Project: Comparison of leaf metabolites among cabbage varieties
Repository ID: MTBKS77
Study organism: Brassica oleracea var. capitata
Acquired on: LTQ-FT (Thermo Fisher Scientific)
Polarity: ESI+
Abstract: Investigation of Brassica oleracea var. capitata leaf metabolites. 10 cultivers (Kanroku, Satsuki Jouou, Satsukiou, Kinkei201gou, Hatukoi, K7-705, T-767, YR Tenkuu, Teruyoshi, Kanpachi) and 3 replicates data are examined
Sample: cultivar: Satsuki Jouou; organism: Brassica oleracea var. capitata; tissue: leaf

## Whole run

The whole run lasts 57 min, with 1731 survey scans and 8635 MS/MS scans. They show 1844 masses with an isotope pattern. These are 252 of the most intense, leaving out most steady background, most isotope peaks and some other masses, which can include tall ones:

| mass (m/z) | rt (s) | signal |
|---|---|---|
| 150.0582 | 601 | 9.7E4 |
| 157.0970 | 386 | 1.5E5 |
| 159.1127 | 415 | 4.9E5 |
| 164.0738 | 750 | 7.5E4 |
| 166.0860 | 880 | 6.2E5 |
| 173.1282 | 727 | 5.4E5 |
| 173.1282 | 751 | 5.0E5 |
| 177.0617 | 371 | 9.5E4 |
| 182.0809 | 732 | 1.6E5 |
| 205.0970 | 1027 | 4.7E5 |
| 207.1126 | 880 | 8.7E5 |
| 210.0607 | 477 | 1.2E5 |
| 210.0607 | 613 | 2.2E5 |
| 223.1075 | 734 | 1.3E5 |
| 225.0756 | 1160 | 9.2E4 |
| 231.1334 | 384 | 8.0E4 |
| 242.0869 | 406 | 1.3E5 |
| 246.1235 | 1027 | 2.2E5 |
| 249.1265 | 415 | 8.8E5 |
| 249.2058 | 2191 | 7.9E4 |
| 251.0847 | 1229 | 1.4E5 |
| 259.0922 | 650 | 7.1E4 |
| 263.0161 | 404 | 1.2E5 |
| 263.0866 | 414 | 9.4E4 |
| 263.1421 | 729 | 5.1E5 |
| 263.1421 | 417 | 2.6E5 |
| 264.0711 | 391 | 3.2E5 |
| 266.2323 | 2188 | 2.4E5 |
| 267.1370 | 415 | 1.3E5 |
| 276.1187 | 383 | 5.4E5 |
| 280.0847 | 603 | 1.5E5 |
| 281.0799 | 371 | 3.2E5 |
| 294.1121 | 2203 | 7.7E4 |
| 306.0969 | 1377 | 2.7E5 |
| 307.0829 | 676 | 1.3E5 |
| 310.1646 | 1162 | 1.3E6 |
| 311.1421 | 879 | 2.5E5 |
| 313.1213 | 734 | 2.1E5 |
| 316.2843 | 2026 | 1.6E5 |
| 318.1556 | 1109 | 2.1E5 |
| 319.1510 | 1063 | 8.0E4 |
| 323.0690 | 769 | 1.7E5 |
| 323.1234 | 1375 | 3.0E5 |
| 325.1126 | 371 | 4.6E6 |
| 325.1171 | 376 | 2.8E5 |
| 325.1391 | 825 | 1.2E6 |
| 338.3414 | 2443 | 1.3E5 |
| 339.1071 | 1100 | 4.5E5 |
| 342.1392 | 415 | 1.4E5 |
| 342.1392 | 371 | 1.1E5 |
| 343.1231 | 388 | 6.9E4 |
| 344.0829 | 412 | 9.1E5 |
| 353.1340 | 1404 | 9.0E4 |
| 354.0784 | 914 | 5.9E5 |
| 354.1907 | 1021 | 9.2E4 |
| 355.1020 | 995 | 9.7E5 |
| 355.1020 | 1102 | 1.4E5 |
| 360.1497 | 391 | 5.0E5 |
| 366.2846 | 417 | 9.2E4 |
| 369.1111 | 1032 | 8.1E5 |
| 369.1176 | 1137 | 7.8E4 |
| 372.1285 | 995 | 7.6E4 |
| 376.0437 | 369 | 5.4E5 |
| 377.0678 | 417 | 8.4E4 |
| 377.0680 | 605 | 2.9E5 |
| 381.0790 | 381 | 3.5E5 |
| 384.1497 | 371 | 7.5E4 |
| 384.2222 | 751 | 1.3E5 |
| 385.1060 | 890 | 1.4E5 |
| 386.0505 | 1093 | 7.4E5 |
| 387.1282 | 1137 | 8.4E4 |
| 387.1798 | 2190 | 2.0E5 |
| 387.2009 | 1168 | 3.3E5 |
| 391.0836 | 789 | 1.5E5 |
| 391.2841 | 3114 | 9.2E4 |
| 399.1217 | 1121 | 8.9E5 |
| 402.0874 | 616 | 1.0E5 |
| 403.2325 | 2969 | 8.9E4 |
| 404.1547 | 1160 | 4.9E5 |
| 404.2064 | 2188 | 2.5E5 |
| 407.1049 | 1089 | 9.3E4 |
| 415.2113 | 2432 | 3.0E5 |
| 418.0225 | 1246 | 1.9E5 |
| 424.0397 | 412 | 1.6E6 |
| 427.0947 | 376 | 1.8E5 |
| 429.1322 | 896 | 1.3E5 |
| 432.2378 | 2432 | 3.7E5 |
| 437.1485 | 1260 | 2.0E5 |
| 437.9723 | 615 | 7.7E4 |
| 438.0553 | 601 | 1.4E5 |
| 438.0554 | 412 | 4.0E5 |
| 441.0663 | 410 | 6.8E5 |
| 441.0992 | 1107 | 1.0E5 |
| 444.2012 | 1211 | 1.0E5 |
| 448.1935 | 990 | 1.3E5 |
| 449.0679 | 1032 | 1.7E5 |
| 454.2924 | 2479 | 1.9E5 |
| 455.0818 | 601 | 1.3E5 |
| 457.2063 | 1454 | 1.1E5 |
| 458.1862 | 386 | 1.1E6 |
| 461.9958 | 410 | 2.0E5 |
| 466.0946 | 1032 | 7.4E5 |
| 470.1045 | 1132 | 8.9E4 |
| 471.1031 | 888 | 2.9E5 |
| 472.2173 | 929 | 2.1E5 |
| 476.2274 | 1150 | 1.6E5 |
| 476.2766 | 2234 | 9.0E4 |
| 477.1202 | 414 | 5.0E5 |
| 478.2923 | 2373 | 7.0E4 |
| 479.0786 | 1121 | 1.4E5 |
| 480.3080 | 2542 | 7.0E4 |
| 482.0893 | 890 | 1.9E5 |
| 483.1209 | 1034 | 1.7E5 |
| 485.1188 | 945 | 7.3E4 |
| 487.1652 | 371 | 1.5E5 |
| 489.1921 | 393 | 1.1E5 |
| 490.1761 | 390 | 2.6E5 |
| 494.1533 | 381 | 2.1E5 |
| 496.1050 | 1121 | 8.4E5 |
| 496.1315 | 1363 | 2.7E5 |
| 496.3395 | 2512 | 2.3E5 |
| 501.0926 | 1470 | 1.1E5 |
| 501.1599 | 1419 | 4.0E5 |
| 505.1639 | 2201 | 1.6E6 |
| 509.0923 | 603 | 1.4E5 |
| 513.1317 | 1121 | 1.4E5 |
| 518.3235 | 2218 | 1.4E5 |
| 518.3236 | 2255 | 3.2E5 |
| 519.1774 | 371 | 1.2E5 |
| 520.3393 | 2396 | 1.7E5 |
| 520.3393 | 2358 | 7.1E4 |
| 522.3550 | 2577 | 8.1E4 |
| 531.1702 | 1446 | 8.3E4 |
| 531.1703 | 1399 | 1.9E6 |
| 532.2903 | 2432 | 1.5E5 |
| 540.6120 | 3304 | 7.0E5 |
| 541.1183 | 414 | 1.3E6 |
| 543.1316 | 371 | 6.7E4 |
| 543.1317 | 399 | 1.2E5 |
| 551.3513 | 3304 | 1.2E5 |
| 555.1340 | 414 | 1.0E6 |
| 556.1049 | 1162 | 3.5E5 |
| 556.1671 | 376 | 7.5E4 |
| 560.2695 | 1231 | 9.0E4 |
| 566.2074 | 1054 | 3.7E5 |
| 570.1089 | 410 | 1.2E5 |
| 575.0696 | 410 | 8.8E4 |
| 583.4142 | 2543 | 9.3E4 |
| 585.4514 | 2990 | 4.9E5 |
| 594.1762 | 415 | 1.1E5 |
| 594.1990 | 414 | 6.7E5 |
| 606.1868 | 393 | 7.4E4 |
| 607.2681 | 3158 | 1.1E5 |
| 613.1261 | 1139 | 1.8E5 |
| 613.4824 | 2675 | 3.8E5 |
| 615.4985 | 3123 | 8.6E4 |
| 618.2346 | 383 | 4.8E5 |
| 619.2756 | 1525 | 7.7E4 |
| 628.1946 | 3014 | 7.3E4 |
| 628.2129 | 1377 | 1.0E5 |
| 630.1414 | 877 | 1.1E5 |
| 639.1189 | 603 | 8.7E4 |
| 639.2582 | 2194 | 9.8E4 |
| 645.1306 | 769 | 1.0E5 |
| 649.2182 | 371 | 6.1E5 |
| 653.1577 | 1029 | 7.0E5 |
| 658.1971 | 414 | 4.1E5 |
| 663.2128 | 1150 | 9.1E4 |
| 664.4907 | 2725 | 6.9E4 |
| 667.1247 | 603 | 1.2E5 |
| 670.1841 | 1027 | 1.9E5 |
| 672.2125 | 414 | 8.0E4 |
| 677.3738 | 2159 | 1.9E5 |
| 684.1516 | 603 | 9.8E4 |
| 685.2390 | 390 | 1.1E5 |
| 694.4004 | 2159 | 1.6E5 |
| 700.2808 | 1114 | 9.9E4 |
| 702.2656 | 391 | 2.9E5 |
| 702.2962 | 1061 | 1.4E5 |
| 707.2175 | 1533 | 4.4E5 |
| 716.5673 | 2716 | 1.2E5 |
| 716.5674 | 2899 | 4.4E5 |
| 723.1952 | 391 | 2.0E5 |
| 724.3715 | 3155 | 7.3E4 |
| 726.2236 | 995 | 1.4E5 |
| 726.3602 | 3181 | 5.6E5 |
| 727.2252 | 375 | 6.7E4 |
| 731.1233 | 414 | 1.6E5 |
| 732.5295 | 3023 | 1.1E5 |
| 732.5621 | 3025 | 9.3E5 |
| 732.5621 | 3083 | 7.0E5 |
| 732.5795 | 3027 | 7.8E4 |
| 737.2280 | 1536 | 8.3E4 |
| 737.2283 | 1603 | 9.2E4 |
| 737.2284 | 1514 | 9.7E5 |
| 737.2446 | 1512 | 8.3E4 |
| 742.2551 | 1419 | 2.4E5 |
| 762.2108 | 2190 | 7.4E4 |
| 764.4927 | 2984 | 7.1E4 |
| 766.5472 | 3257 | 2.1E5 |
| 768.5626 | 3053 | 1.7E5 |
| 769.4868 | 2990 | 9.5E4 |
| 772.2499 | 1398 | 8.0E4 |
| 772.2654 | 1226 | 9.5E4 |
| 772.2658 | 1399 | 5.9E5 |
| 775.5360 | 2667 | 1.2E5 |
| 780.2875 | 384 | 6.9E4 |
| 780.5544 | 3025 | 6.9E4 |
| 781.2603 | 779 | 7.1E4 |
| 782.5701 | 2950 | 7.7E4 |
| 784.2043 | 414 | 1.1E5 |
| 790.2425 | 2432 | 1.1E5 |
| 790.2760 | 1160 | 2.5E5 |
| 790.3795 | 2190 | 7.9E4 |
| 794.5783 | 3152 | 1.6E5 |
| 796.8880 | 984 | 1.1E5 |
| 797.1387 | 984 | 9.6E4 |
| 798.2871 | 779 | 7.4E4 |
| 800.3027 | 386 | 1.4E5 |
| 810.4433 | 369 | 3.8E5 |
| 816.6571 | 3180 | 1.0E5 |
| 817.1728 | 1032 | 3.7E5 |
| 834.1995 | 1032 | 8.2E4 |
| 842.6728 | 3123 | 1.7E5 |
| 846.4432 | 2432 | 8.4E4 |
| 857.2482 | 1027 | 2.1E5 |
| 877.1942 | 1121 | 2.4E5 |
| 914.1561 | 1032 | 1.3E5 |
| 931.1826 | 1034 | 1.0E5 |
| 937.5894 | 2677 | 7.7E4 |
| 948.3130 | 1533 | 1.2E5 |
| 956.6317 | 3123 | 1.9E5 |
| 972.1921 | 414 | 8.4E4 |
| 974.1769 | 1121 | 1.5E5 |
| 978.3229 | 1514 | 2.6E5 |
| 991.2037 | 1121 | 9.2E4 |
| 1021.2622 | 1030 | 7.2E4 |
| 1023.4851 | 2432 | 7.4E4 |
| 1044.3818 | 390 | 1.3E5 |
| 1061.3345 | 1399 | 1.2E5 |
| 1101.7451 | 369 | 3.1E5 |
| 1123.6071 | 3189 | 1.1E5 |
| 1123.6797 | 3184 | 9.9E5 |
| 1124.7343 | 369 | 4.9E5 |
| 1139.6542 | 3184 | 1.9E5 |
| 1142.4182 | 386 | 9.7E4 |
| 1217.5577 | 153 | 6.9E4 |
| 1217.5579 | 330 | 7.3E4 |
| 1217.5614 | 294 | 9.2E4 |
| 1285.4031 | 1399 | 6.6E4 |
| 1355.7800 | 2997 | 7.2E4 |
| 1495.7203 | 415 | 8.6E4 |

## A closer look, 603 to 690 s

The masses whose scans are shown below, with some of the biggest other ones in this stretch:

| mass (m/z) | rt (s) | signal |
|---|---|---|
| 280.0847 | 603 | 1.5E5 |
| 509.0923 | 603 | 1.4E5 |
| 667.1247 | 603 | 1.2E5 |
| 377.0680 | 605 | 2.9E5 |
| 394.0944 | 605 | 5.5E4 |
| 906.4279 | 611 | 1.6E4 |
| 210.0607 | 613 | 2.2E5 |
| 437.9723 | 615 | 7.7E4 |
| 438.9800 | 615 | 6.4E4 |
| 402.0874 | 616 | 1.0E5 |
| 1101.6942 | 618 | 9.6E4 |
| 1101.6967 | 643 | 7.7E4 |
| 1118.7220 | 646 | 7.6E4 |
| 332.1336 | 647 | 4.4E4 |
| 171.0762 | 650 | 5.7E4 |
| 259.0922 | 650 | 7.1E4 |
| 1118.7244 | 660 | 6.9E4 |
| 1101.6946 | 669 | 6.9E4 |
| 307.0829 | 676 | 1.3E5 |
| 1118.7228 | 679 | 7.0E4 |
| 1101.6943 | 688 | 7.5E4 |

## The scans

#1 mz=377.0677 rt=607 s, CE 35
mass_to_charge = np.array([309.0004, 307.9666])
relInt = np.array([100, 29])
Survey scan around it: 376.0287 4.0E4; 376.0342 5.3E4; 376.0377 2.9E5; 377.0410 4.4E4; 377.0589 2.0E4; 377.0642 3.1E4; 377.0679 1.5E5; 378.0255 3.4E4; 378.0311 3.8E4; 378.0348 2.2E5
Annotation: Reads as inorganic or metal-containing ion. A better scan would help confirm this. Confidence 0.78.

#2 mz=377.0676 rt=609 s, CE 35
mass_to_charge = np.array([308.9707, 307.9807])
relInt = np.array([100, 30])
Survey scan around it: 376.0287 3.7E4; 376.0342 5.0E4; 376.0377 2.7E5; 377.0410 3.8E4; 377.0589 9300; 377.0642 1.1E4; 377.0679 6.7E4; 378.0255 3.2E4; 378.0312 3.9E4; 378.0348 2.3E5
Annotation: Reads as inorganic or metal-containing ion. Confidence 0.80. The spectrum may be mixed.

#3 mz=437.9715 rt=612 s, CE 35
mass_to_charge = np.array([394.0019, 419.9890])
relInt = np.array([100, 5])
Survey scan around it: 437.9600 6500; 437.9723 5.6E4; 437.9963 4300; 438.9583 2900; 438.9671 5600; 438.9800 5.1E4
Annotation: Reads as inorganic or metal-containing ion. A better scan would help confirm this. Confidence 0.78.

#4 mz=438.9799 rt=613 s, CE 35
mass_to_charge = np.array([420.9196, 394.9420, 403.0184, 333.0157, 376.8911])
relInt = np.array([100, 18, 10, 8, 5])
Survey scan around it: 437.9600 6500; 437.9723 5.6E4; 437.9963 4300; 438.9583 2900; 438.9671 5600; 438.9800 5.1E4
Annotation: Reads as inorganic or metal-containing ion. A better scan would help confirm this. Confidence 0.78.

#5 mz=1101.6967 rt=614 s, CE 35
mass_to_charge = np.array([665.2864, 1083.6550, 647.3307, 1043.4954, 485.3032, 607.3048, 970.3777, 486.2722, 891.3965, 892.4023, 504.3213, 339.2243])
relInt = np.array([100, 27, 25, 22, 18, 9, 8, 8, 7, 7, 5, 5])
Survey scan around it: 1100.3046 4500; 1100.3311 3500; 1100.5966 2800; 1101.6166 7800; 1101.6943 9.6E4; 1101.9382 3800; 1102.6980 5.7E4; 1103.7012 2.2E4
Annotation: [M+H]+ of C60H92N8O11; a weak lead is Aureobasidin A, CCC(C)C1NC(=O)C2CCCN2C(=O)C(Cc2ccccc2)N(C)C(=O)C(Cc2ccccc2)NC(=O)C(C(C)C)N(C)C(=O)C(C(C)CC)OC(=O)C(C(C)(C)O)N(C)C(=O)C(CC(C)C)NC(=O)C(C(C)C)N(C)C1=O or something close to it. Confidence 0.56.

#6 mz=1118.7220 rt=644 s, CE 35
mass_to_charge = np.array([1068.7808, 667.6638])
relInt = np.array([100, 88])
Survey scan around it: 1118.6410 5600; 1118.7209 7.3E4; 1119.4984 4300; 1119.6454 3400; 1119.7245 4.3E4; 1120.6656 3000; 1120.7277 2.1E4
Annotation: Tentative composition C60H96N9O11+. Another ion of the same compound would help confirm this. Much of the strong signal is not assigned to this ion.

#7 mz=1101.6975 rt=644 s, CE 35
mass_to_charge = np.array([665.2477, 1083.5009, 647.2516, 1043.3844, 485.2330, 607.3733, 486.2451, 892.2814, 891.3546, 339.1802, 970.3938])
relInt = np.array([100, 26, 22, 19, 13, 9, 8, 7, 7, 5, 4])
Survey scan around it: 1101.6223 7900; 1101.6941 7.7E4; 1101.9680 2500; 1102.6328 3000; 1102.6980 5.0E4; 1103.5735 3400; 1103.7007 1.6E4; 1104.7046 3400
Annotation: [M+H]+ of C60H92N8O11; a weak lead is Aureobasidin A, CCC(C)C1NC(=O)C2CCCN2C(=O)C(Cc2ccccc2)N(C)C(=O)C(Cc2ccccc2)NC(=O)C(C(C)C)N(C)C(=O)C(C(C)CC)OC(=O)C(C(C)(C)O)N(C)C(=O)C(CC(C)C)NC(=O)C(C(C)C)N(C)C1=O or something close to it. A better scan would help confirm this. Confidence 0.52.
Peak formulas, by exact mass:
- m/z 665.2477 C33H37N4O11+

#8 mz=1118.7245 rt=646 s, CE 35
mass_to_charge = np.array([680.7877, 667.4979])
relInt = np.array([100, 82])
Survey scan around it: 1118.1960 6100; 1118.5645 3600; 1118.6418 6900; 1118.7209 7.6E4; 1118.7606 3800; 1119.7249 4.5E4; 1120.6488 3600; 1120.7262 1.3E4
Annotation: Tentative composition C60H96N9O11+. Another ion of the same compound would help confirm this. Much of the strong signal is not assigned to this ion.

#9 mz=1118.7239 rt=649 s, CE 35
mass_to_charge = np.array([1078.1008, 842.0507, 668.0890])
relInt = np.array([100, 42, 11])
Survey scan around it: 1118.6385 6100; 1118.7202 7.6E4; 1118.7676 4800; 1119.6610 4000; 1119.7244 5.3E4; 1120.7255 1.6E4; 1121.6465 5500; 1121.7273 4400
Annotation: Tentative composition C60H96N9O11+. Another ion of the same compound would help confirm this. Much of the strong signal is not assigned to this ion.

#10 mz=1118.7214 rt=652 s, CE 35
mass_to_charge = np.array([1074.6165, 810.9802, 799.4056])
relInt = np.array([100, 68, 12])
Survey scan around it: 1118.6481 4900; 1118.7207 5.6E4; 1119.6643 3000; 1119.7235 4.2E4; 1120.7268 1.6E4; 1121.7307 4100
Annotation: Tentative composition C60H96N9O11+. Another ion of the same compound would help confirm this. Much of the strong signal is not assigned to this ion.

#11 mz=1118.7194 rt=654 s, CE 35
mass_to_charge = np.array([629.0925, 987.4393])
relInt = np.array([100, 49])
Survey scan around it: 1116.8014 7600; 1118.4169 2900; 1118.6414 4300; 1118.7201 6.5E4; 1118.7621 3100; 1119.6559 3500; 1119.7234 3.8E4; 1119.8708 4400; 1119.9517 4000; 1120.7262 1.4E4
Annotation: Tentative composition C60H96N9O11+. Another ion of the same compound would help confirm this. Much of the strong signal is not assigned to this ion.

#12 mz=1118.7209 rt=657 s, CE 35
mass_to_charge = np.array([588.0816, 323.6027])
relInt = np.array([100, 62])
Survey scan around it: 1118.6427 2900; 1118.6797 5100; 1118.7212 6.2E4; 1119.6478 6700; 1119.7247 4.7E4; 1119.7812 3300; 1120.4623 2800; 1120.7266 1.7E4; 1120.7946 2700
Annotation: Tentative composition C60H96N9O11+. Another ion of the same compound would help confirm this. Much of the strong signal is not assigned to this ion.

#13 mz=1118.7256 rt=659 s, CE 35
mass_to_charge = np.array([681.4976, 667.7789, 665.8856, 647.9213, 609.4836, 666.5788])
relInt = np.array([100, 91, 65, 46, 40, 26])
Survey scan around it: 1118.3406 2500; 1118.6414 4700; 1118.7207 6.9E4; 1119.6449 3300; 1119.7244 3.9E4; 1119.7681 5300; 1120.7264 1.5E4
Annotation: Tentative composition C60H96N9O11+. Another ion of the same compound would help confirm this. Much of the strong signal is not assigned to this ion.

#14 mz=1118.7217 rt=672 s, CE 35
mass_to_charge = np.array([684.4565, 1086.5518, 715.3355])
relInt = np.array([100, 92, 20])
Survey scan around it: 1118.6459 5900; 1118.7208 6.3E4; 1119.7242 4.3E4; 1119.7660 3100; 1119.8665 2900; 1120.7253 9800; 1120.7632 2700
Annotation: Tentative composition C60H96N9O11+. Another ion of the same compound would help confirm this. Confidence 0.82.

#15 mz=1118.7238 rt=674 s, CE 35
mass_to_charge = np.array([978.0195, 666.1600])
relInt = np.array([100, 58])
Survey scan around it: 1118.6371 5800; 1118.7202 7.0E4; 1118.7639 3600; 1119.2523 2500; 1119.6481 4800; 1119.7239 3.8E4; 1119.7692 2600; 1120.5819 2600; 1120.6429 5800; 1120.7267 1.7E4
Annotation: Tentative composition C60H96N9O11+. Another ion of the same compound would help confirm this. Much of the strong signal is not assigned to this ion.

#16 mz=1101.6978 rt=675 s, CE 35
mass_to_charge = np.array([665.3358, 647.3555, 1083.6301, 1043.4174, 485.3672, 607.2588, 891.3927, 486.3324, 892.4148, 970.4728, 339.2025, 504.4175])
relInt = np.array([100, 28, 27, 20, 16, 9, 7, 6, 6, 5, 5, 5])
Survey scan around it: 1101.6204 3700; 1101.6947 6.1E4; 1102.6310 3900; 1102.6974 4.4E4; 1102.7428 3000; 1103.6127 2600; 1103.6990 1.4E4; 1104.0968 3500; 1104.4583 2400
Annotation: [M+H]+ of C60H92N8O11; a weak lead is Aureobasidin A, CCC(C)C1NC(=O)C2CCCN2C(=O)C(Cc2ccccc2)N(C)C(=O)C(Cc2ccccc2)NC(=O)C(C(C)C)N(C)C(=O)C(C(C)CC)OC(=O)C(C(C)(C)O)N(C)C(=O)C(CC(C)C)NC(=O)C(C(C)C)N(C)C1=O or something close to it. A better scan would help confirm this. Confidence 0.52.

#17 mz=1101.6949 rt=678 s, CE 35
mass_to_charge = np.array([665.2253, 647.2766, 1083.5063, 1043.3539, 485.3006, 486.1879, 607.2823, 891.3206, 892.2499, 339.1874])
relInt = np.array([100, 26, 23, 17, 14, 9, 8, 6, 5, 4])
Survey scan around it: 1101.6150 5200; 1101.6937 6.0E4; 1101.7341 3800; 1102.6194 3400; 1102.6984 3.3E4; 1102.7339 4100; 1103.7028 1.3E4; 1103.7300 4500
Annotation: [M+H]+ of C60H92N8O11; a weak lead is Aureobasidin A, CCC(C)C1NC(=O)C2CCCN2C(=O)C(Cc2ccccc2)N(C)C(=O)C(Cc2ccccc2)NC(=O)C(C(C)C)N(C)C(=O)C(C(C)CC)OC(=O)C(C(C)(C)O)N(C)C(=O)C(CC(C)C)NC(=O)C(C(C)C)N(C)C1=O or something close to it. A better scan would help confirm this. Confidence 0.52.

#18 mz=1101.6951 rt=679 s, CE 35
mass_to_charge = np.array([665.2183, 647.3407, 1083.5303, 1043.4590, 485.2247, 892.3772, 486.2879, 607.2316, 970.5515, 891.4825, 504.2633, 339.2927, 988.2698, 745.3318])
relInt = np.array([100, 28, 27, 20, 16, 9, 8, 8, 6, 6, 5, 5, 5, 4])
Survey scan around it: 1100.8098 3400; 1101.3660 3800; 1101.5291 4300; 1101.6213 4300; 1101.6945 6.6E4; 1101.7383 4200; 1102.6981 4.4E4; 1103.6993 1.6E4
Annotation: [M+H]+ of C60H92N8O11; a weak lead is Aureobasidin A, CCC(C)C1NC(=O)C2CCCN2C(=O)C(Cc2ccccc2)N(C)C(=O)C(Cc2ccccc2)NC(=O)C(C(C)C)N(C)C(=O)C(C(C)CC)OC(=O)C(C(C)(C)O)N(C)C(=O)C(CC(C)C)NC(=O)C(C(C)C)N(C)C1=O or something close to it. A better scan would help confirm this. Confidence 0.52.
Peak formulas, by exact mass:
- m/z 970.5515 C54H76N5O11+ (C6H17N3 lost)
- m/z 891.4825 C47H67N6O11+
- m/z 665.2183 C31H33N6O11+

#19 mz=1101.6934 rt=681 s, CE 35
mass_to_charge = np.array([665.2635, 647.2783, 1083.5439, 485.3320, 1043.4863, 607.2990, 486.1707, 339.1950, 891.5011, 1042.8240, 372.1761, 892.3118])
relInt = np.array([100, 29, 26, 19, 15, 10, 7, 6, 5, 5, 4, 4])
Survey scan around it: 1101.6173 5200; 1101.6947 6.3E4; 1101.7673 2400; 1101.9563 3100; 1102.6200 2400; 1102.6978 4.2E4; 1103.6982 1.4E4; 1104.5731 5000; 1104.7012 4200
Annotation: [M+H]+ of C60H92N8O11; a weak lead is Aureobasidin A, CCC(C)C1NC(=O)C2CCCN2C(=O)C(Cc2ccccc2)N(C)C(=O)C(Cc2ccccc2)NC(=O)C(C(C)C)N(C)C(=O)C(C(C)CC)OC(=O)C(C(C)(C)O)N(C)C(=O)C(CC(C)C)NC(=O)C(C(C)C)N(C)C1=O or something close to it. A better scan would help confirm this. Confidence 0.52.
Peak formulas, by exact mass:
- m/z 891.5011 C46H67N8O10+
- m/z 665.2635 C31H37N8O9+

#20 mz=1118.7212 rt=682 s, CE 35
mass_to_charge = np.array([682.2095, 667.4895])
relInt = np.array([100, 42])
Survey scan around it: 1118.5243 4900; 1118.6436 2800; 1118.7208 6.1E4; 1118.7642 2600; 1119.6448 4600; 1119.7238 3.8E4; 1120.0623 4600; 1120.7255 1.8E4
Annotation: Tentative composition C60H96N9O11+. Another ion of the same compound would help confirm this. Much of the strong signal is not assigned to this ion.

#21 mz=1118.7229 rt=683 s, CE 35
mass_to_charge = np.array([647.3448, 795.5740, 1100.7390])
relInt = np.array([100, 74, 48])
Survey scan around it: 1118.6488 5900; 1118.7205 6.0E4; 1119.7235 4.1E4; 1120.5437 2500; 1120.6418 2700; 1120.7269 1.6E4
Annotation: Tentative composition C60H96N9O11+. Another ion of the same compound would help confirm this. Confidence 0.82.

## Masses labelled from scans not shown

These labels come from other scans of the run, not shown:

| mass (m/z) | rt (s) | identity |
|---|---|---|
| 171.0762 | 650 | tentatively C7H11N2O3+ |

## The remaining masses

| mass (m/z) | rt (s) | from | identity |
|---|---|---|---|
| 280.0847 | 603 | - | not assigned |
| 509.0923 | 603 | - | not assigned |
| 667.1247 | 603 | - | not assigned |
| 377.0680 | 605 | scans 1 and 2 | probably an inorganic or metal-containing ion |
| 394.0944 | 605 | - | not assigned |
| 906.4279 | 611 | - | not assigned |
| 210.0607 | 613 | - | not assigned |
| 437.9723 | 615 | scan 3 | probably an inorganic or metal-containing ion |
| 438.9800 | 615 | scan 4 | probably an inorganic or metal-containing ion |
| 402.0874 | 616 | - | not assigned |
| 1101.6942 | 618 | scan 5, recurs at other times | tentatively Aureobasidin A or an isomer, C60H92N8O11 [M+H]+ (perhaps background, or a peak's tail) |
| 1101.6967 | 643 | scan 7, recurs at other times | tentatively Aureobasidin A or an isomer, C60H92N8O11 [M+H]+ (perhaps background, or a peak's tail) |
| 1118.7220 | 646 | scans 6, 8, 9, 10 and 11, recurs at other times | tentatively C60H96N9O11+ (the spectrum may be mixed) (perhaps background, or a peak's tail) |
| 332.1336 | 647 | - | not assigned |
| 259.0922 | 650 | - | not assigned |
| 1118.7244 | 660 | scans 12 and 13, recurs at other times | tentatively C60H96N9O11+ (the spectrum may be mixed) (perhaps background, or a peak's tail) |
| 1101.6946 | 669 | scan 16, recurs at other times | tentatively Aureobasidin A or an isomer, C60H92N8O11 [M+H]+ (perhaps background, or a peak's tail) |
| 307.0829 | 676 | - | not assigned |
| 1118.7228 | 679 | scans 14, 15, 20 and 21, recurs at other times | tentatively C60H96N9O11+ (perhaps background, or a peak's tail) |
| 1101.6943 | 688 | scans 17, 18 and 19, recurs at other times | tentatively Aureobasidin A or an isomer, C60H92N8O11 [M+H]+ (perhaps background, or a peak's tail) |